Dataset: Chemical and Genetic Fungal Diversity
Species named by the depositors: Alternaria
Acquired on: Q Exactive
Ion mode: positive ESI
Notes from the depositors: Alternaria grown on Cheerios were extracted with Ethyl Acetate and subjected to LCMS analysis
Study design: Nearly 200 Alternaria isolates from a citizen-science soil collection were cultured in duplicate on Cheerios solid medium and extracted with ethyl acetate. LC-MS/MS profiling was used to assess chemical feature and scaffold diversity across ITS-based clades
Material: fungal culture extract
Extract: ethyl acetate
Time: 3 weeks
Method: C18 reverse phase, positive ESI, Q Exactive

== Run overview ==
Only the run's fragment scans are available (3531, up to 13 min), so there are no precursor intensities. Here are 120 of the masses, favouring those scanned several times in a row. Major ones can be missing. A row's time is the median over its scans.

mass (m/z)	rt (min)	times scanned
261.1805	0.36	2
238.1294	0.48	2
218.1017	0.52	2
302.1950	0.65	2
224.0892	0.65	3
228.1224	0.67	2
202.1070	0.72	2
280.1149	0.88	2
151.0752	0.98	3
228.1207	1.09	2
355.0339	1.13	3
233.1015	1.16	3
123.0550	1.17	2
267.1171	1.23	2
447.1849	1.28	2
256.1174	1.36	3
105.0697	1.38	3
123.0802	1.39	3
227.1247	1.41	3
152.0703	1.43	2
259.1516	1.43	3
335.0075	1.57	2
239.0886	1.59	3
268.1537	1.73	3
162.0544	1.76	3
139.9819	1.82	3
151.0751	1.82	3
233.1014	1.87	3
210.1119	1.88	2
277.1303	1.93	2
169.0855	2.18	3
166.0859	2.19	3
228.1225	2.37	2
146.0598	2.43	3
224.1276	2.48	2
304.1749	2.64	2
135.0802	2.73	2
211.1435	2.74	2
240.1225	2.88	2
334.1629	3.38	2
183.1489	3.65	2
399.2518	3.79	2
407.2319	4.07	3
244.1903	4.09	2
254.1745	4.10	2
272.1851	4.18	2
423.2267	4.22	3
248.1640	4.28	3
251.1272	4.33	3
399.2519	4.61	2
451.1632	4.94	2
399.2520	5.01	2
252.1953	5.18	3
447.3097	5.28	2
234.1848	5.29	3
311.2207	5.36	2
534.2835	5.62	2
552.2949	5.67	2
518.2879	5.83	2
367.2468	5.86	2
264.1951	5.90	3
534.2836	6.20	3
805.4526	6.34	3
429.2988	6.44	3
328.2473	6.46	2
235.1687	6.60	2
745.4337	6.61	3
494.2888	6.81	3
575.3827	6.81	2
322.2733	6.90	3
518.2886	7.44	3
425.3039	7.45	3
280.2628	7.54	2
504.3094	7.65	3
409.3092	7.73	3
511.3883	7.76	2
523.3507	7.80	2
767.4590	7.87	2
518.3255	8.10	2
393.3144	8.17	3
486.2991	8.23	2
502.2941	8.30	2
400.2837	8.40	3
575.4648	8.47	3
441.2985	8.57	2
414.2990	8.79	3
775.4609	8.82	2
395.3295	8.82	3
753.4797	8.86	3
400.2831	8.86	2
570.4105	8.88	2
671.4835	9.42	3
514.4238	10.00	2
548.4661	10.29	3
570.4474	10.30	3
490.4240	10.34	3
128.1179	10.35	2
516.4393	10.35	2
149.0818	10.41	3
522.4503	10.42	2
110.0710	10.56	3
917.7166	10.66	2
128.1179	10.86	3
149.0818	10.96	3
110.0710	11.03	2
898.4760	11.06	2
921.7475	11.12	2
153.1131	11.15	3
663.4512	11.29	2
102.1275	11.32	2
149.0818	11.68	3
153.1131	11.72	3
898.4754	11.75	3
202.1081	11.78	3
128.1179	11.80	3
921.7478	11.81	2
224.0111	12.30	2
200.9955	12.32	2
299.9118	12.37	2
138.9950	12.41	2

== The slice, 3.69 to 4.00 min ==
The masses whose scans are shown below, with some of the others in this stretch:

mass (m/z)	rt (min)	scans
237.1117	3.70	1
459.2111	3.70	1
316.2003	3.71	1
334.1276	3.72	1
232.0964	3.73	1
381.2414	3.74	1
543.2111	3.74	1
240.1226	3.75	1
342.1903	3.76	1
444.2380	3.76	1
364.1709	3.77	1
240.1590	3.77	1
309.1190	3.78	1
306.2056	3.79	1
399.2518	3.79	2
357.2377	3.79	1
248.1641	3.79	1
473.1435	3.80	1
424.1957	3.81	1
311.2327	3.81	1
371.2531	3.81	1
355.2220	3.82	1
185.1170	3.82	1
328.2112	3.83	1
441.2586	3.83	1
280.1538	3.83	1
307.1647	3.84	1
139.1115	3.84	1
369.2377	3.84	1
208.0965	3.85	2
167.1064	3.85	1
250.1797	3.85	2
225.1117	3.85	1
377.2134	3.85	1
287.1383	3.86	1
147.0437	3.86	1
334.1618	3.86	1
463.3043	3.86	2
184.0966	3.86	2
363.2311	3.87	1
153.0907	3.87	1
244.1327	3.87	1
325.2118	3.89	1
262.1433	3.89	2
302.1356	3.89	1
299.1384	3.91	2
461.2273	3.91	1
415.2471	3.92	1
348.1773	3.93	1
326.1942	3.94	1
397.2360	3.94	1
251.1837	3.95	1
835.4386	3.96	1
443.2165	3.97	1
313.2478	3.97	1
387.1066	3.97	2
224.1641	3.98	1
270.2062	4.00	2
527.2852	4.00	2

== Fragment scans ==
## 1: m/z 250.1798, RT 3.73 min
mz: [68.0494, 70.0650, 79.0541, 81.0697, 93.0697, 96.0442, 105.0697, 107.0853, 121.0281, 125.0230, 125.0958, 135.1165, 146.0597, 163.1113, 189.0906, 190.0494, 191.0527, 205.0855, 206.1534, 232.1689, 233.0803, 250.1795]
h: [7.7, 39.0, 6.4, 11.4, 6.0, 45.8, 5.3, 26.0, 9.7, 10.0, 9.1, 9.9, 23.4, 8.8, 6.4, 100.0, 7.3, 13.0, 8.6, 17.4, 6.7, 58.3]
Ion C15H24NO2+, likely [M+H]+ of C15H23NO2; structure open.
Annotated peaks:
- 68.0494 C4H6N+
- 70.0650 C4H8N+
- 79.0541 C6H7+
- 81.0697 C6H9+
- 93.0697 C7H9+
- 96.0442 C5H6NO+
- 105.0697 C8H9+
- 107.0853 C8H11+
- 121.0281 C7H5O2+
- 125.0958 C8H13O+
- 135.1165 C10H15+
- 163.1113 C11H15O+ loss of C4H9NO
- 206.1534 C13H20NO+ loss of C2H4O
- 232.1689 C15H22NO+ loss of H2O
- 250.1795 C15H24NO2+ (precursor)
Candidates for C15H23NO2 [M+H]+, with the chance of each:
- 0.47 1-(2,3-dihydro-1H-pyrrol-1-yl)-2-methyldec-8-ene-1,3-dione, CC=CCCCCC(=O)C(C)C(=O)N1C=CCC1
- 0.53 other

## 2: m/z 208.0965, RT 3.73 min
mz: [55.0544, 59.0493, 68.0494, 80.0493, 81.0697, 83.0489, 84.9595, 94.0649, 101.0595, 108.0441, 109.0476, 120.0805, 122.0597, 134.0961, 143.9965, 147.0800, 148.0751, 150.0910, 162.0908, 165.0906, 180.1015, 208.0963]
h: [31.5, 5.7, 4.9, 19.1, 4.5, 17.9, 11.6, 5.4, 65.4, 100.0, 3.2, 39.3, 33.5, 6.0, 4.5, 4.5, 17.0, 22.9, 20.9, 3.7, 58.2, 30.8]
The ion is C11H14NO3+.
Annotated peaks:
- 55.0544 C4H7+
- 59.0493 C3H7O+
- 68.0494 C4H6N+
- 80.0493 C5H6N+
- 81.0697 C6H9+
- 83.0489 C5H7O+
- 94.0649 C6H8N+
- 101.0595 C5H9O2+
- 108.0441 C6H6NO+
- 120.0805 C8H10N+ loss of C3H4O3
- 122.0597 C7H8NO+ loss of C4H6O2
- 134.0961 C9H12N+ loss of C2H2O3
- 147.0800 C10H11O+ loss of CH3NO2
- 148.0751 C9H10NO+ loss of C2H4O2
- 150.0910 C9H12NO+ loss of C2H2O2
- 162.0908 C10H12NO+ loss of CH2O2
- 180.1015 C10H14NO2+ loss of CO
- 208.0963 C11H14NO3+ (precursor)

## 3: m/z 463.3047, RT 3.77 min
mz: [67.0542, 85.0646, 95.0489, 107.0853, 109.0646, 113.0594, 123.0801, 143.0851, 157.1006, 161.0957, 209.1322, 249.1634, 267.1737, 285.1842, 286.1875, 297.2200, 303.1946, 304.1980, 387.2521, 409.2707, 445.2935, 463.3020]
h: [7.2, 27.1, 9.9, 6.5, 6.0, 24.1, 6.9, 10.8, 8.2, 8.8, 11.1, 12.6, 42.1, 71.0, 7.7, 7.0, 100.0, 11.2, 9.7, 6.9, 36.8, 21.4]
Ion C27H43O6+, likely [M+H]+ of C27H42O6; structure open. Likely class: Steroids and steroid derivatives.
Annotated peaks:
- 67.0542 C5H7+
- 85.0646 C5H9O+
- 95.0489 C6H7O+
- 107.0853 C8H11+
- 109.0646 C7H9O+
- 113.0594 C6H9O2+
- 123.0801 C8H11O+
- 143.0851 C11H11+
- 157.1006 C12H13+
- 161.0957 C11H13O+
- 209.1322 C16H17+
- 249.1634 C19H21+
- 285.1842 C19H25O2+
- 297.2200 C21H29O+
- 303.1946 C19H27O3+
- 387.2521 C24H35O4+ loss of C3H8O2
- 445.2935 C27H41O5+ loss of H2O
- 463.3020 C27H43O6+ (precursor)

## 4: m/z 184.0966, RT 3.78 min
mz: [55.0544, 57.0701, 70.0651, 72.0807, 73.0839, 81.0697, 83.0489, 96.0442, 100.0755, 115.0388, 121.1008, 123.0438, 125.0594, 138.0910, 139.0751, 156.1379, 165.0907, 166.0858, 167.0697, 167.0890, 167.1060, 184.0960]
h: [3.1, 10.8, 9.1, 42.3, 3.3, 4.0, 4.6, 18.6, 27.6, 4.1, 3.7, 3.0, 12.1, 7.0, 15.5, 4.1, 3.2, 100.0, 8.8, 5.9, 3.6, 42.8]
Ion C9H14NO3+, likely [M+H]+ of C9H13NO3; structure open.
Annotated peaks:
- 57.0701 C4H9+
- 70.0651 C4H8N+
- 72.0807 C4H10N+
- 83.0489 C5H7O+
- 96.0442 C5H6NO+ loss of C4H8O2
- 100.0755 C5H10NO+ loss of C4H4O2
- 115.0388 C5H7O3+ loss of C4H7N
- 125.0594 C7H9O2+ loss of C2H5NO
- 138.0910 C8H12NO+ loss of CH2O2
- 139.0751 C8H11O2+ loss of CH3NO
- 166.0858 C9H12NO2+ loss of H2O
- 167.0697 C9H11O3+ loss of NH3
- 184.0960 C9H14NO3+ (precursor)
Candidates for C9H13NO3 [M+H]+, with the chance of each:
- 0.16 3-Aipta, CC(=O)C1=C(O)C(C(C)C)NC1=O
- 0.84 other

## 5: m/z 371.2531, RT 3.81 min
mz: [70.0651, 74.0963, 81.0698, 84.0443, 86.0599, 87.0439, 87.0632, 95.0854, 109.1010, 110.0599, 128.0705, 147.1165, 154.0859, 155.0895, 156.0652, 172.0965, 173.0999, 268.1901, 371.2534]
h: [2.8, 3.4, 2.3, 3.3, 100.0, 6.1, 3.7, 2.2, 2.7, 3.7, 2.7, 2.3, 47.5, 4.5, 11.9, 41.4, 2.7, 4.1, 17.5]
Best ion formula, uncertain: C19H35N2O5+.
Annotated peaks:
- 86.0599 C4H8NO+
- 87.0439 C4H7O2+
- 154.0859 C8H12NO2+
- 156.0652 C7H10NO3+
- 172.0965 C8H14NO3+
- 268.1901 C15H26NO3+
- 371.2534 C19H35N2O5+ (precursor)

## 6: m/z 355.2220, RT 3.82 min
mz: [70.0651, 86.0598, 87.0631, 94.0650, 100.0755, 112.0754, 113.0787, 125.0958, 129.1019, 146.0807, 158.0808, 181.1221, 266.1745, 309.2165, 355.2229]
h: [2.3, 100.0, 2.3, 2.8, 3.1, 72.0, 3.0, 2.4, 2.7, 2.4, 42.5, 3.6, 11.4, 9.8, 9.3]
Best ion formula, uncertain: C18H31N2O5+.
Annotated peaks:
- 86.0598 C4H8NO+
- 112.0754 C6H10NO+
- 158.0808 C7H12NO3+
- 266.1745 C15H24NO3+ loss of C3H7NO2
- 309.2165 C17H29N2O3+ loss of CH2O2
- 355.2229 C18H31N2O5+ (precursor)

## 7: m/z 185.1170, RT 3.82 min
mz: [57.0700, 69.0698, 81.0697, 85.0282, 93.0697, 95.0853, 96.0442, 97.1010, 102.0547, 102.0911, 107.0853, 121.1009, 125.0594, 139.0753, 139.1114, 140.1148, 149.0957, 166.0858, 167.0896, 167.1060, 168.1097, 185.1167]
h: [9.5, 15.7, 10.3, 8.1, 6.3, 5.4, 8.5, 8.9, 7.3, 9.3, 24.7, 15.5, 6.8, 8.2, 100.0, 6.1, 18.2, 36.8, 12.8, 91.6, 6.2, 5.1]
Ion C10H17O3+, likely [M+H]+ of C10H16O3; structure open.
Annotated peaks:
- 57.0700 C4H9+
- 69.0698 C5H9+
- 81.0697 C6H9+
- 85.0282 C4H5O2+
- 93.0697 C7H9+ loss of C3H8O3
- 95.0853 C7H11+ loss of C3H6O3
- 97.1010 C7H13+ loss of C3H4O3
- 107.0853 C8H11+ loss of C2H6O3
- 121.1009 C9H13+ loss of CH2O2 + H2O
- 125.0594 C7H9O2+ loss of C3H8O
- 139.0753 C8H11O2+ loss of C2H6O
- 139.1114 C9H15O+ loss of CH2O2
- 149.0957 C10H13O+ loss of 2 H2O
- 167.1060 C10H15O2+ loss of H2O
- 185.1167 C10H17O3+ (precursor)

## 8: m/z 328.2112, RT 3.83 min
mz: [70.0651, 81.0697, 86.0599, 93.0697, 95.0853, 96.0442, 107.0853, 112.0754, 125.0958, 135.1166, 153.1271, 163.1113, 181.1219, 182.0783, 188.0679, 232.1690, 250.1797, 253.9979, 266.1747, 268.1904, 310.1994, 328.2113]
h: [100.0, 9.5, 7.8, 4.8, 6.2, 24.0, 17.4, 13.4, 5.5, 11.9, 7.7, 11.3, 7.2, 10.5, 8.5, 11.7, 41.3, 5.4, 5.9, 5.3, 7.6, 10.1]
The ion is C17H30NO5+.
Annotated peaks:
- 70.0651 C4H8N+
- 81.0697 C6H9+
- 86.0599 C4H8NO+
- 93.0697 C7H9+
- 95.0853 C7H11+
- 96.0442 C5H6NO+
- 107.0853 C8H11+
- 112.0754 C6H10NO+
- 125.0958 C8H13O+
- 135.1166 C10H15+
- 153.1271 C10H17O+
- 163.1113 C11H15O+
- 181.1219 C11H17O2+
- 232.1690 C15H22NO+
- 250.1797 C15H24NO2+ loss of C2H6O3
- 266.1747 C15H24NO3+ loss of C2H6O2
- 268.1904 C15H26NO3+ loss of C2H4O2
- 328.2113 C17H30NO5+ (precursor)

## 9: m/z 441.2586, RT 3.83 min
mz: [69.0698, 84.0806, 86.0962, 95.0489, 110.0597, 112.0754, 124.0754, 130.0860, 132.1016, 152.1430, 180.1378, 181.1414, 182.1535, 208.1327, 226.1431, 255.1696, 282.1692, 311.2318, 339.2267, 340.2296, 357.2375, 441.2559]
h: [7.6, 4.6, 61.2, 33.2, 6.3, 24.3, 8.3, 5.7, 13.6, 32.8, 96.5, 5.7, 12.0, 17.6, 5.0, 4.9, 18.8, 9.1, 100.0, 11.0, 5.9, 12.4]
Ranked ion formulas (unconfirmed): C22H37N2O7+ 0.64. If C22H37N2O7+: fragment formulas: 357.2375 C18H33N2O5+, 339.2267 C18H31N2O4+, 311.2318 C17H31N2O3+, 282.1692 C15H24NO4+, 255.1696 C13H23N2O3+, 226.1431 C12H20NO3+, 208.1327 C12H18NO2+, 182.1535 C11H20NO+, 180.1378 C11H18NO+, 152.1430 C10H18N+, 132.1016 C6H14NO2+, 130.0860 C6H12NO2+, 124.0754 C7H10NO+, 112.0754 C6H10NO+, 110.0597 C6H8NO+, 95.0489 C6H7O+, 86.0962 C5H12N+, 84.0806 C5H10N+, 69.0698 C5H9+.

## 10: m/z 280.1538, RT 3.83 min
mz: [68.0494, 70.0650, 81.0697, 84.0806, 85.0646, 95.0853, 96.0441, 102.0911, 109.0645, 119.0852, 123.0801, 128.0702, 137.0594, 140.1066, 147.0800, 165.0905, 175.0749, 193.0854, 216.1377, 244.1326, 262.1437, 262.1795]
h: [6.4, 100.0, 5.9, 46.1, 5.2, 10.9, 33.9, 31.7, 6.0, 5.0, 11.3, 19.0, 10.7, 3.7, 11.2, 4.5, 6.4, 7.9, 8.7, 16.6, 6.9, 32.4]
The ion is C15H22NO4+.
Annotated peaks:
- 68.0494 C4H6N+
- 70.0650 C4H8N+
- 81.0697 C6H9+
- 84.0806 C5H10N+
- 85.0646 C5H9O+
- 95.0853 C7H11+
- 96.0441 C5H6NO+
- 102.0911 C5H12NO+
- 109.0645 C7H9O+
- 119.0852 C9H11+
- 123.0801 C8H11O+
- 128.0702 C6H10NO2+
- 137.0594 C8H9O2+
- 147.0800 C10H11O+
- 165.0905 C10H13O2+
- 175.0749 C11H11O2+
- 193.0854 C11H13O3+ loss of C4H9NO
- 216.1377 C14H18NO+ loss of CH2O2 + H2O
- 244.1326 C15H18NO2+ loss of 2 H2O
- 262.1437 C15H20NO3+ loss of H2O

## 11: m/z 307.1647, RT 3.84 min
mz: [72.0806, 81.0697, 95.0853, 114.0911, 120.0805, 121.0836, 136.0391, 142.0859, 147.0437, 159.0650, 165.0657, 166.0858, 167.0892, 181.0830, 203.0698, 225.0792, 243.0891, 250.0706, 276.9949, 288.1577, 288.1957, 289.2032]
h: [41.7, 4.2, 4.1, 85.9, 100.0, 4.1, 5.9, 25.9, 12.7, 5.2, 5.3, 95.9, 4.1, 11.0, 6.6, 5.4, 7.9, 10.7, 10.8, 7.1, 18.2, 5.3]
[M+H]+ of C16H22N2O4; a weak lead is Acetyl-valyl-phenylalanine, CC(=O)NC(C(=O)NC(Cc1ccccc1)C(=O)O)C(C)C or something close to it. Likely class: Carboxylic acids and derivatives.
Annotated peaks:
- 72.0806 C4H10N+
- 81.0697 C6H9+
- 95.0853 C7H11+
- 114.0911 C6H12NO+
- 120.0805 C8H10N+
- 136.0391 C7H6NO2+
- 142.0859 C7H12NO2+
- 147.0437 C9H7O2+
- 159.0650 C7H11O4+
- 165.0657 C8H9N2O2+
- 166.0858 C9H12NO2+
- 203.0698 C12H11O3+

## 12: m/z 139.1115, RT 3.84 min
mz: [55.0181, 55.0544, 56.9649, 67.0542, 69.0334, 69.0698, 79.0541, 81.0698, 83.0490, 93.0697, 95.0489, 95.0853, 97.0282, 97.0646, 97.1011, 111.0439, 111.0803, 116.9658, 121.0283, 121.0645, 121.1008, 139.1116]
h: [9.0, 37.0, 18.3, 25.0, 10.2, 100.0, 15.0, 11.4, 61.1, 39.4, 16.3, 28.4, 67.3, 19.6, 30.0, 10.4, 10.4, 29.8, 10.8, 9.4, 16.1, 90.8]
The ion is C9H15O+.
Annotated peaks:
- 55.0181 C3H3O+ loss of C6H12
- 55.0544 C4H7+ loss of C5H8O
- 67.0542 C5H7+ loss of C4H8O
- 69.0334 C4H5O+ loss of C5H10
- 69.0698 C5H9+ loss of C4H6O
- 79.0541 C6H7+ loss of C3H8O
- 81.0698 C6H9+ loss of C3H6O
- 83.0490 C5H7O+ loss of C4H8
- 93.0697 C7H9+ loss of C2H6O
- 95.0489 C6H7O+ loss of C3H8
- 95.0853 C7H11+ loss of C2H4O
- 97.0646 C6H9O+ loss of C3H6
- 97.1011 C7H13+ loss of C2H2O
- 111.0803 C7H11O+ loss of C2H4
- 121.1008 C9H13+ loss of H2O
- 139.1116 C9H15O+ (precursor)

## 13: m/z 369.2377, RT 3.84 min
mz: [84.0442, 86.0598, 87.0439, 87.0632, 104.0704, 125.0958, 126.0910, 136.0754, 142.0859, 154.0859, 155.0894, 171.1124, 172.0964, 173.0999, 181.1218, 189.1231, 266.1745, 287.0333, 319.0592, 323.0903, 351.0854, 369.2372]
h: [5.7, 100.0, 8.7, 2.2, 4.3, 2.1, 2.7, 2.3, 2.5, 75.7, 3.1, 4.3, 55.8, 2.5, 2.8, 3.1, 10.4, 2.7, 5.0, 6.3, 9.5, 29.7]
Best ion formula, uncertain: C19H33N2O5+.
Annotated peaks:
- 84.0442 C4H6NO+
- 86.0598 C4H8NO+
- 87.0439 C4H7O2+
- 104.0704 C4H10NO2+
- 154.0859 C8H12NO2+
- 171.1124 C8H15N2O2+
- 172.0964 C8H14NO3+
- 266.1745 C15H24NO3+
- 369.2372 C19H33N2O5+ (precursor)

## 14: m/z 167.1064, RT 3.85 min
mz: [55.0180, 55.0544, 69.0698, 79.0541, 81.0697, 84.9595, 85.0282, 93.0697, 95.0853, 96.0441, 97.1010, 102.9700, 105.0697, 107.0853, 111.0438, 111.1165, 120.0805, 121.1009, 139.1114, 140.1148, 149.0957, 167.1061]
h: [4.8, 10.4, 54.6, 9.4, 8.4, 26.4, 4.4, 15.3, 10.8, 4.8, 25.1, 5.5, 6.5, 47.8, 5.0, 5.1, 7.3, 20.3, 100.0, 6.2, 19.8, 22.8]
Elutes with scan 7, and together they fit one molecule, C10H16O3, as [M+H]+ there and [M+H-H2O]+ here. The ion is then C10H15O2+.
Annotated peaks:
- 55.0180 C3H3O+
- 55.0544 C4H7+
- 69.0698 C5H9+ loss of C5H6O2
- 79.0541 C6H7+ loss of C4H8O2
- 81.0697 C6H9+ loss of C4H6O2
- 85.0282 C4H5O2+ loss of C6H10
- 93.0697 C7H9+ loss of C3H6O2
- 95.0853 C7H11+ loss of C3H4O2
- 97.1010 C7H13+ loss of C3H2O2
- 105.0697 C8H9+ loss of C2H6O2
- 107.0853 C8H11+ loss of C2H4O2
- 111.0438 C6H7O2+ loss of C4H8
- 111.1165 C8H15+ loss of C2O2
- 121.1009 C9H13+ loss of CH2O2
- 139.1114 C9H15O+ loss of CO
- 149.0957 C10H13O+ loss of H2O
- 167.1061 C10H15O2+ (precursor)

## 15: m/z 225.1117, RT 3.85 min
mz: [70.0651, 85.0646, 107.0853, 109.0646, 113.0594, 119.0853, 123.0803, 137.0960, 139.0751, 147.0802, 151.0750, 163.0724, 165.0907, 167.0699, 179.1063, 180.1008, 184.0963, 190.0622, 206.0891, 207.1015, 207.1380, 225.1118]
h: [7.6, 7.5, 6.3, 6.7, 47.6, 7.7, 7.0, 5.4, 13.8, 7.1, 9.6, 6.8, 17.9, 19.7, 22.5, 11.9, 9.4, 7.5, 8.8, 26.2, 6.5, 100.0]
Formula only (level 4): C12H16O4, [M+H]+.
Annotated peaks:
- 85.0646 C5H9O+
- 107.0853 C8H11+
- 109.0646 C7H9O+
- 113.0594 C6H9O2+
- 119.0853 C9H11+
- 123.0803 C8H11O+
- 137.0960 C9H13O+ loss of C3H4O3
- 139.0751 C8H11O2+ loss of C4H6O2
- 147.0802 C10H11O+ loss of C2H6O3
- 151.0750 C9H11O2+ loss of C3H6O2
- 165.0907 C10H13O2+ loss of C2H4O2
- 167.0699 C9H11O3+ loss of C3H6O
- 179.1063 C11H15O2+ loss of CH2O2
- 207.1015 C12H15O3+ loss of H2O
- 225.1118 C12H17O4+ (precursor)

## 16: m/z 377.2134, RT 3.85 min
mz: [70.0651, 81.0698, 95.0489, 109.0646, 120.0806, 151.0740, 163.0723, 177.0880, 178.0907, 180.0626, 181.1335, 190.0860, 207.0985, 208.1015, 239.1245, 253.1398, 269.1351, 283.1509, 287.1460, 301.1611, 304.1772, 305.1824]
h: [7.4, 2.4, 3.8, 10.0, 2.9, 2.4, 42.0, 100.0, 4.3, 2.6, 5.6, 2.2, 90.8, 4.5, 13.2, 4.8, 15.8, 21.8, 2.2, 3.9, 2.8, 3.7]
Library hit: COCN(CO)c1nc(N(COC)COC)nc(N(COC)COC)n1; C14H28N6O6; [M+H]+.
Annotated peaks:
- 81.0698 C6H9+
- 95.0489 C6H7O+
- 109.0646 C7H9O+
- 163.0723 C6H7N6+
- 177.0880 C7H9N6+
- 207.0985 C8H11N6O+
- 283.1509 C11H19N6O3+
- 287.1460 C10H19N6O4+ loss of C4H10O2
- 301.1611 C11H21N6O4+ loss of C3H8O2

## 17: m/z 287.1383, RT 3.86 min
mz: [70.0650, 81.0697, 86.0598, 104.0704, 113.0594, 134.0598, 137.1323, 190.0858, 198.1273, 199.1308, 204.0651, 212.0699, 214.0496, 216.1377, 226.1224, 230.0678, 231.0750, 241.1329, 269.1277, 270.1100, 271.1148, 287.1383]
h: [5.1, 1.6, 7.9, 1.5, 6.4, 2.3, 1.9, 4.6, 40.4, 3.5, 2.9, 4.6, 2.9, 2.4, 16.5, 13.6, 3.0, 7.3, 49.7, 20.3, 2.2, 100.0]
Ion C16H19N2O3+, likely [M+H]+ of C16H18N2O3; structure open.
Annotated peaks:
- 70.0650 C4H8N+
- 86.0598 C4H8NO+
- 113.0594 C6H9O2+
- 134.0598 C8H8NO+
- 190.0858 C11H12NO2+ loss of C5H7NO
- 198.1273 C14H16N+ loss of C2H3NO3
- 204.0651 C11H10NO3+ loss of C5H9N
- 212.0699 C13H10NO2+ loss of C3H9NO
- 214.0496 C12H8NO3+ loss of C4H11N
- 216.1377 C14H18NO+ loss of C2HNO2
- 226.1224 C15H16NO+ loss of CH3NO2
- 230.0678 C12H10N2O3+•
- 231.0750 C12H11N2O3+ loss of C4H8
- 241.1329 C15H17N2O+ loss of CH2O2
- 269.1277 C16H17N2O2+ loss of H2O
- 287.1383 C16H19N2O3+ (precursor)
Candidates for C16H18N2O3 [M+H]+, with the chance of each:
- 0.21 Quinolactacin C, CCC(C)C1(O)NC(=O)c2c1n(C)c1ccccc1c2=O
- 0.15 Speradine B, CN1C(=O)C2(O)c3c(cccc31)CC1C2C(=O)NC1(C)C
- 0.11 Quinolactacin D1/D2, CC(C)CC1(O)NC(=O)c2c1n(C)c1ccccc1c2=O
- 0.53 other

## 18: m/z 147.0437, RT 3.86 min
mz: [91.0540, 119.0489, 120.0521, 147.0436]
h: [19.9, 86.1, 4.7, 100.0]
The ion is C9H7O2+.
Annotated peaks:
- 91.0540 C7H7+ loss of C2O2
- 119.0489 C8H7O+ loss of CO
- 147.0436 C9H7O2+ (precursor)

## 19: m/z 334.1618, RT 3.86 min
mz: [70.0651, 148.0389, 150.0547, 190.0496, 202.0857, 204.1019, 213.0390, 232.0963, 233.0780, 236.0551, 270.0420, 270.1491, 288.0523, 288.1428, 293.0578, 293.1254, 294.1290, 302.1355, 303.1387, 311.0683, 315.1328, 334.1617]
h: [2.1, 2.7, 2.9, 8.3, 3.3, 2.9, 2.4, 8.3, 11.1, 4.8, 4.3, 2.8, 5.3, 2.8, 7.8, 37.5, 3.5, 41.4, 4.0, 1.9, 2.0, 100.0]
Best ion formula, uncertain: C16H25NNaO5+. Another ion of the same compound would help confirm this.

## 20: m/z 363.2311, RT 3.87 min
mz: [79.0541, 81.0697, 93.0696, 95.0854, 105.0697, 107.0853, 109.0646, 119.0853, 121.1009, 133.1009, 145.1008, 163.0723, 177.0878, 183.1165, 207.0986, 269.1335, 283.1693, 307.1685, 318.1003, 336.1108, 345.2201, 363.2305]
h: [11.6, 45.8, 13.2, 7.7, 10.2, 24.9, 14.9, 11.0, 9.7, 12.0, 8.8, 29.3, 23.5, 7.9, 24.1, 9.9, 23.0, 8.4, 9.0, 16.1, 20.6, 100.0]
Best ion formula, uncertain: C25H31O2+.
Annotated peaks:
- 79.0541 C6H7+
- 81.0697 C6H9+
- 93.0696 C7H9+
- 95.0854 C7H11+
- 105.0697 C8H9+
- 107.0853 C8H11+
- 109.0646 C7H9O+
- 119.0853 C9H11+
- 121.1009 C9H13+
- 133.1009 C10H13+
- 145.1008 C11H13+
- 183.1165 C14H15+
- 283.1693 C19H23O2+ loss of C6H8
- 307.1685 C21H23O2+ loss of C4H8
- 345.2201 C25H29O+ loss of H2O
- 363.2305 C25H31O2+ (precursor)

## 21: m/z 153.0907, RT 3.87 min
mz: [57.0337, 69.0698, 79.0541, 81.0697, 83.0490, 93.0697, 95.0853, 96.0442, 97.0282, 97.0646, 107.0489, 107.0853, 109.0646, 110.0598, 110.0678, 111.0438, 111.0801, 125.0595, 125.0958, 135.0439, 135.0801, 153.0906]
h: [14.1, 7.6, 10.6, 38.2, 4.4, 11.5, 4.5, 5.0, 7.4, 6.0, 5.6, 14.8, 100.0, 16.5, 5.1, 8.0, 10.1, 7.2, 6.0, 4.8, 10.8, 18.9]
The ion is C9H13O2+. May be an in-source fragment.
Annotated peaks:
- 57.0337 C3H5O+ loss of C6H8O
- 69.0698 C5H9+ loss of C4H4O2
- 79.0541 C6H7+ loss of C3H6O2
- 81.0697 C6H9+ loss of C3H4O2
- 83.0490 C5H7O+ loss of C4H6O
- 93.0697 C7H9+ loss of C2H4O2
- 95.0853 C7H11+ loss of C2H2O2
- 97.0282 C5H5O2+ loss of C4H8
- 97.0646 C6H9O+ loss of C3H4O
- 107.0489 C7H7O+ loss of C2H6O
- 107.0853 C8H11+ loss of CH2O2
- 109.0646 C7H9O+ loss of C2H4O
- 111.0438 C6H7O2+ loss of C3H6
- 111.0801 C7H11O+ loss of C2H2O
- 125.0595 C7H9O2+ loss of C2H4
- 125.0958 C8H13O+ loss of CO
- 135.0801 C9H11O+ loss of H2O
- 153.0906 C9H13O2+ (precursor)

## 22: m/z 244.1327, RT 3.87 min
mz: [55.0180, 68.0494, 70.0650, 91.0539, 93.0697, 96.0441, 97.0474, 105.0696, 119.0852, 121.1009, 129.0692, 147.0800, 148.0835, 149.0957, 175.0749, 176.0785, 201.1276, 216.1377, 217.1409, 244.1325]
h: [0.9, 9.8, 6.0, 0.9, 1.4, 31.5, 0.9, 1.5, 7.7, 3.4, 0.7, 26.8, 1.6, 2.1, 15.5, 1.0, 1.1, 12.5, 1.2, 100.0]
The ion is C15H18NO2+.
Annotated peaks:
- 68.0494 C4H6N+
- 70.0650 C4H8N+
- 93.0697 C7H9+
- 96.0441 C5H6NO+
- 105.0696 C8H9+
- 119.0852 C9H11+
- 121.1009 C9H13+
- 147.0800 C10H11O+ loss of C5H7NO
- 149.0957 C10H13O+ loss of C5H5NO
- 175.0749 C11H11O2+ loss of C4H7N
- 216.1377 C14H18NO+ loss of CO
- 244.1325 C15H18NO2+ (precursor)

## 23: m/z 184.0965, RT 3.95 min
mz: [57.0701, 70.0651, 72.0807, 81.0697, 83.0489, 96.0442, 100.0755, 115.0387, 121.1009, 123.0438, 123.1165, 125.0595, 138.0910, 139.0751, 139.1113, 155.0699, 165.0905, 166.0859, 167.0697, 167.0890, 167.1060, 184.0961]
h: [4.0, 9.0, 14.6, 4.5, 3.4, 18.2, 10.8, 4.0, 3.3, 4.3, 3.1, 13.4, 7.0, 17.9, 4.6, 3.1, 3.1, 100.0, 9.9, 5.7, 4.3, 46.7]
Ion C9H14NO3+, likely [M+H]+ of C9H13NO3; structure open.
Annotated peaks:
- 70.0651 C4H8N+
- 72.0807 C4H10N+
- 81.0697 C6H9+
- 96.0442 C5H6NO+ loss of C4H8O2
- 100.0755 C5H10NO+ loss of C4H4O2
- 123.0438 C7H7O2+ loss of C2H7NO
- 125.0595 C7H9O2+ loss of C2H5NO
- 138.0910 C8H12NO+ loss of CH2O2
- 139.0751 C8H11O2+ loss of CH3NO
- 166.0859 C9H12NO2+ loss of H2O
- 167.0697 C9H11O3+ loss of NH3
- 184.0961 C9H14NO3+ (precursor)
Candidates for C9H13NO3 [M+H]+, with the chance of each:
- 0.16 3-Aipta, CC(=O)C1=C(O)C(C(C)C)NC1=O
- 0.84 other

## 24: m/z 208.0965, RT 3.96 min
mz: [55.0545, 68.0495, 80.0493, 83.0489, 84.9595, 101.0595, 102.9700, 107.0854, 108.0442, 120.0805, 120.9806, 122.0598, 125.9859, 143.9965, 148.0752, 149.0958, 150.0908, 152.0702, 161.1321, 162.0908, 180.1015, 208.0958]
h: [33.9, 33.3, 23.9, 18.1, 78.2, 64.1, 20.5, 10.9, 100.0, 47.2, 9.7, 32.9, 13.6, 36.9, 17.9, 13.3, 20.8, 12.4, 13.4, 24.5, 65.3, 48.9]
The ion is C11H14NO3+.
Annotated peaks:
- 55.0545 C4H7+
- 68.0495 C4H6N+
- 80.0493 C5H6N+
- 83.0489 C5H7O+
- 101.0595 C5H9O2+
- 107.0854 C8H11+
- 108.0442 C6H6NO+
- 120.0805 C8H10N+ loss of C3H4O3
- 122.0598 C7H8NO+ loss of C4H6O2
- 148.0752 C9H10NO+ loss of C2H4O2
- 149.0958 C10H13O+ loss of CHNO2
- 150.0908 C9H12NO+ loss of C2H2O2
- 152.0702 C8H10NO2+ loss of C3H4O
- 162.0908 C10H12NO+ loss of CH2O2
- 180.1015 C10H14NO2+ loss of CO
- 208.0958 C11H14NO3+ (precursor)
Candidates, with the chance of each:
- 0.06 5-[2-formyl-5-(hydroxymethyl)pyrrol-1-yl]pentanoic acid, O=Cc1ccc(CO)n1CCCCC(=O)O as [M+H-H2O]+ (in silico)
- 0.06 CC(C)C1C(=O)OCc2ccc(C=O)n21 as [M+H]+
- 0.03 CC(CC(=O)O)Cn1c(C=O)ccc1CO as [M+H-H2O]+ (in silico)
- 0.85 other

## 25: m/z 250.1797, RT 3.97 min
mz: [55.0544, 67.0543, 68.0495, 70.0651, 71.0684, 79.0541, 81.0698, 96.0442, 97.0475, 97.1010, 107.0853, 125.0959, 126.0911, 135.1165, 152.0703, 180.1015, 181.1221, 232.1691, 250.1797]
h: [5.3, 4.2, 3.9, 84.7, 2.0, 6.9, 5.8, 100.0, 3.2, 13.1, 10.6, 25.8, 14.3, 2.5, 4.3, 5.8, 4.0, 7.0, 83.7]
The ion is C15H24NO2+. Likely class: Organooxygen compounds.
Annotated peaks:
- 55.0544 C4H7+
- 67.0543 C5H7+
- 70.0651 C4H8N+
- 79.0541 C6H7+
- 81.0698 C6H9+
- 96.0442 C5H6NO+
- 97.1010 C7H13+
- 107.0853 C8H11+
- 125.0959 C8H13O+
- 126.0911 C7H12NO+
- 152.0703 C8H10NO2+ loss of C7H14
- 180.1015 C10H14NO2+ loss of C5H10
- 232.1691 C15H22NO+ loss of H2O
- 250.1797 C15H24NO2+ (precursor)

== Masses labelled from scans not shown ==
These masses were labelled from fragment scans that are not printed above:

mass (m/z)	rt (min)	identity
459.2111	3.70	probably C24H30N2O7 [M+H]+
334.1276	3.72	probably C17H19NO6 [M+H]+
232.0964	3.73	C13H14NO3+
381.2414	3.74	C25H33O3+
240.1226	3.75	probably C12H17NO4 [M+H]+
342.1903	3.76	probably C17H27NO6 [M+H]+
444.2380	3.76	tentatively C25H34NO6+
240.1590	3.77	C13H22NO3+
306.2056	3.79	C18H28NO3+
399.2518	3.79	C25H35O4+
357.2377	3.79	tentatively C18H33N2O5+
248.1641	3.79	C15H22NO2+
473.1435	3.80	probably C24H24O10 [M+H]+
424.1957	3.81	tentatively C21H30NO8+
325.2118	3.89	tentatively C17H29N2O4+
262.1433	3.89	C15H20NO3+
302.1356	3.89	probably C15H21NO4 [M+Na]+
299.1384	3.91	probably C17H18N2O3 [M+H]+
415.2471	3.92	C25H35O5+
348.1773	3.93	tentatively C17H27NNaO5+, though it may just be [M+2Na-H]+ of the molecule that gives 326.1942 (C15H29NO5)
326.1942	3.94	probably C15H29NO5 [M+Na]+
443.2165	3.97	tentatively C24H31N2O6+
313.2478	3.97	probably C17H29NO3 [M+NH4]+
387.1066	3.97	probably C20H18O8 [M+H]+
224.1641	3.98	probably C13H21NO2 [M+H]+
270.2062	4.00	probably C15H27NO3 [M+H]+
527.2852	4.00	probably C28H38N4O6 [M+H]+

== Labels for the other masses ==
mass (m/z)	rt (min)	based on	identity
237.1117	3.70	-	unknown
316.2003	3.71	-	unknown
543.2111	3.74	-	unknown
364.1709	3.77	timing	probably [M+Na]+ of the molecule that gives 342.1903 (C17H27NO6)
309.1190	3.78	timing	probably [M+Na]+ of the molecule that gives 287.1383 (C16H18N2O3)
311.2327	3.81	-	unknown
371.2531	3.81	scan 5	tentatively C19H35N2O5+
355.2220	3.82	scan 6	tentatively C18H31N2O5+
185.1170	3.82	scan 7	probably C10H16O3 [M+H]+
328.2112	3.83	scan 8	C17H30NO5+
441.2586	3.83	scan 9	unknown
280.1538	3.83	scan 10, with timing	probably [M+H]+ of the molecule that gives 302.1356 (C15H21NO4)
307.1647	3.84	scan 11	tentatively Acetyl-valyl-phenylalanine or an isomer, C16H22N2O4 [M+H]+
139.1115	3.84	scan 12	C9H15O+
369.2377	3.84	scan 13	tentatively C19H33N2O5+
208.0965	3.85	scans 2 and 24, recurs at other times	C11H14NO3+ (perhaps background, or a peak's tail)
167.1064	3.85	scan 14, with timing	probably [M+H-H2O]+ of the molecule that gives 185.1170 (C10H16O3)
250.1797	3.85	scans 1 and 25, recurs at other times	probably C15H23NO2 [M+H]+ (perhaps background, or a peak's tail)
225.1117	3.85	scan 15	probably C12H16O4 [M+H]+
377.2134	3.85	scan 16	putatively COCN(CO)c1nc(N(COC)COC)nc(N(COC)COC)n1, C14H28N6O6 [M+H]+, usually a lab contaminant
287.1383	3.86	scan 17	probably C16H18N2O3 [M+H]+
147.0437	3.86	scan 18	C9H7O2+
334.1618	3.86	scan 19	tentatively C16H25NNaO5+
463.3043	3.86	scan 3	probably C27H42O6 [M+H]+
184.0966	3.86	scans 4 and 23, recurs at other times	probably C9H13NO3 [M+H]+ (perhaps background, or a peak's tail)
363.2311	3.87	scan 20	tentatively C25H31O2+
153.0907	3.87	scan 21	C9H13O2+
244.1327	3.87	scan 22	C15H18NO2+
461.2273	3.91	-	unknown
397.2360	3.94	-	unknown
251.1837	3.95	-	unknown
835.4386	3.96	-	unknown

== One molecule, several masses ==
- At 3.76 min, 2 masses probably come from one molecule, C17H27NO6: 342.1903 [M+H]+ and 364.1709 [M+Na]+.
- At 3.82 min, 2 masses probably come from one molecule, C10H16O3: 185.1170 [M+H]+ and 167.1064 [M+H-H2O]+.
- At 3.86 min, 2 masses probably come from one molecule, C16H18N2O3: 287.1383 [M+H]+ and 309.1190 [M+Na]+.
- At 3.89 min, 2 masses probably come from one molecule, C15H21NO4: 302.1356 [M+Na]+ and 280.1538 [M+H]+.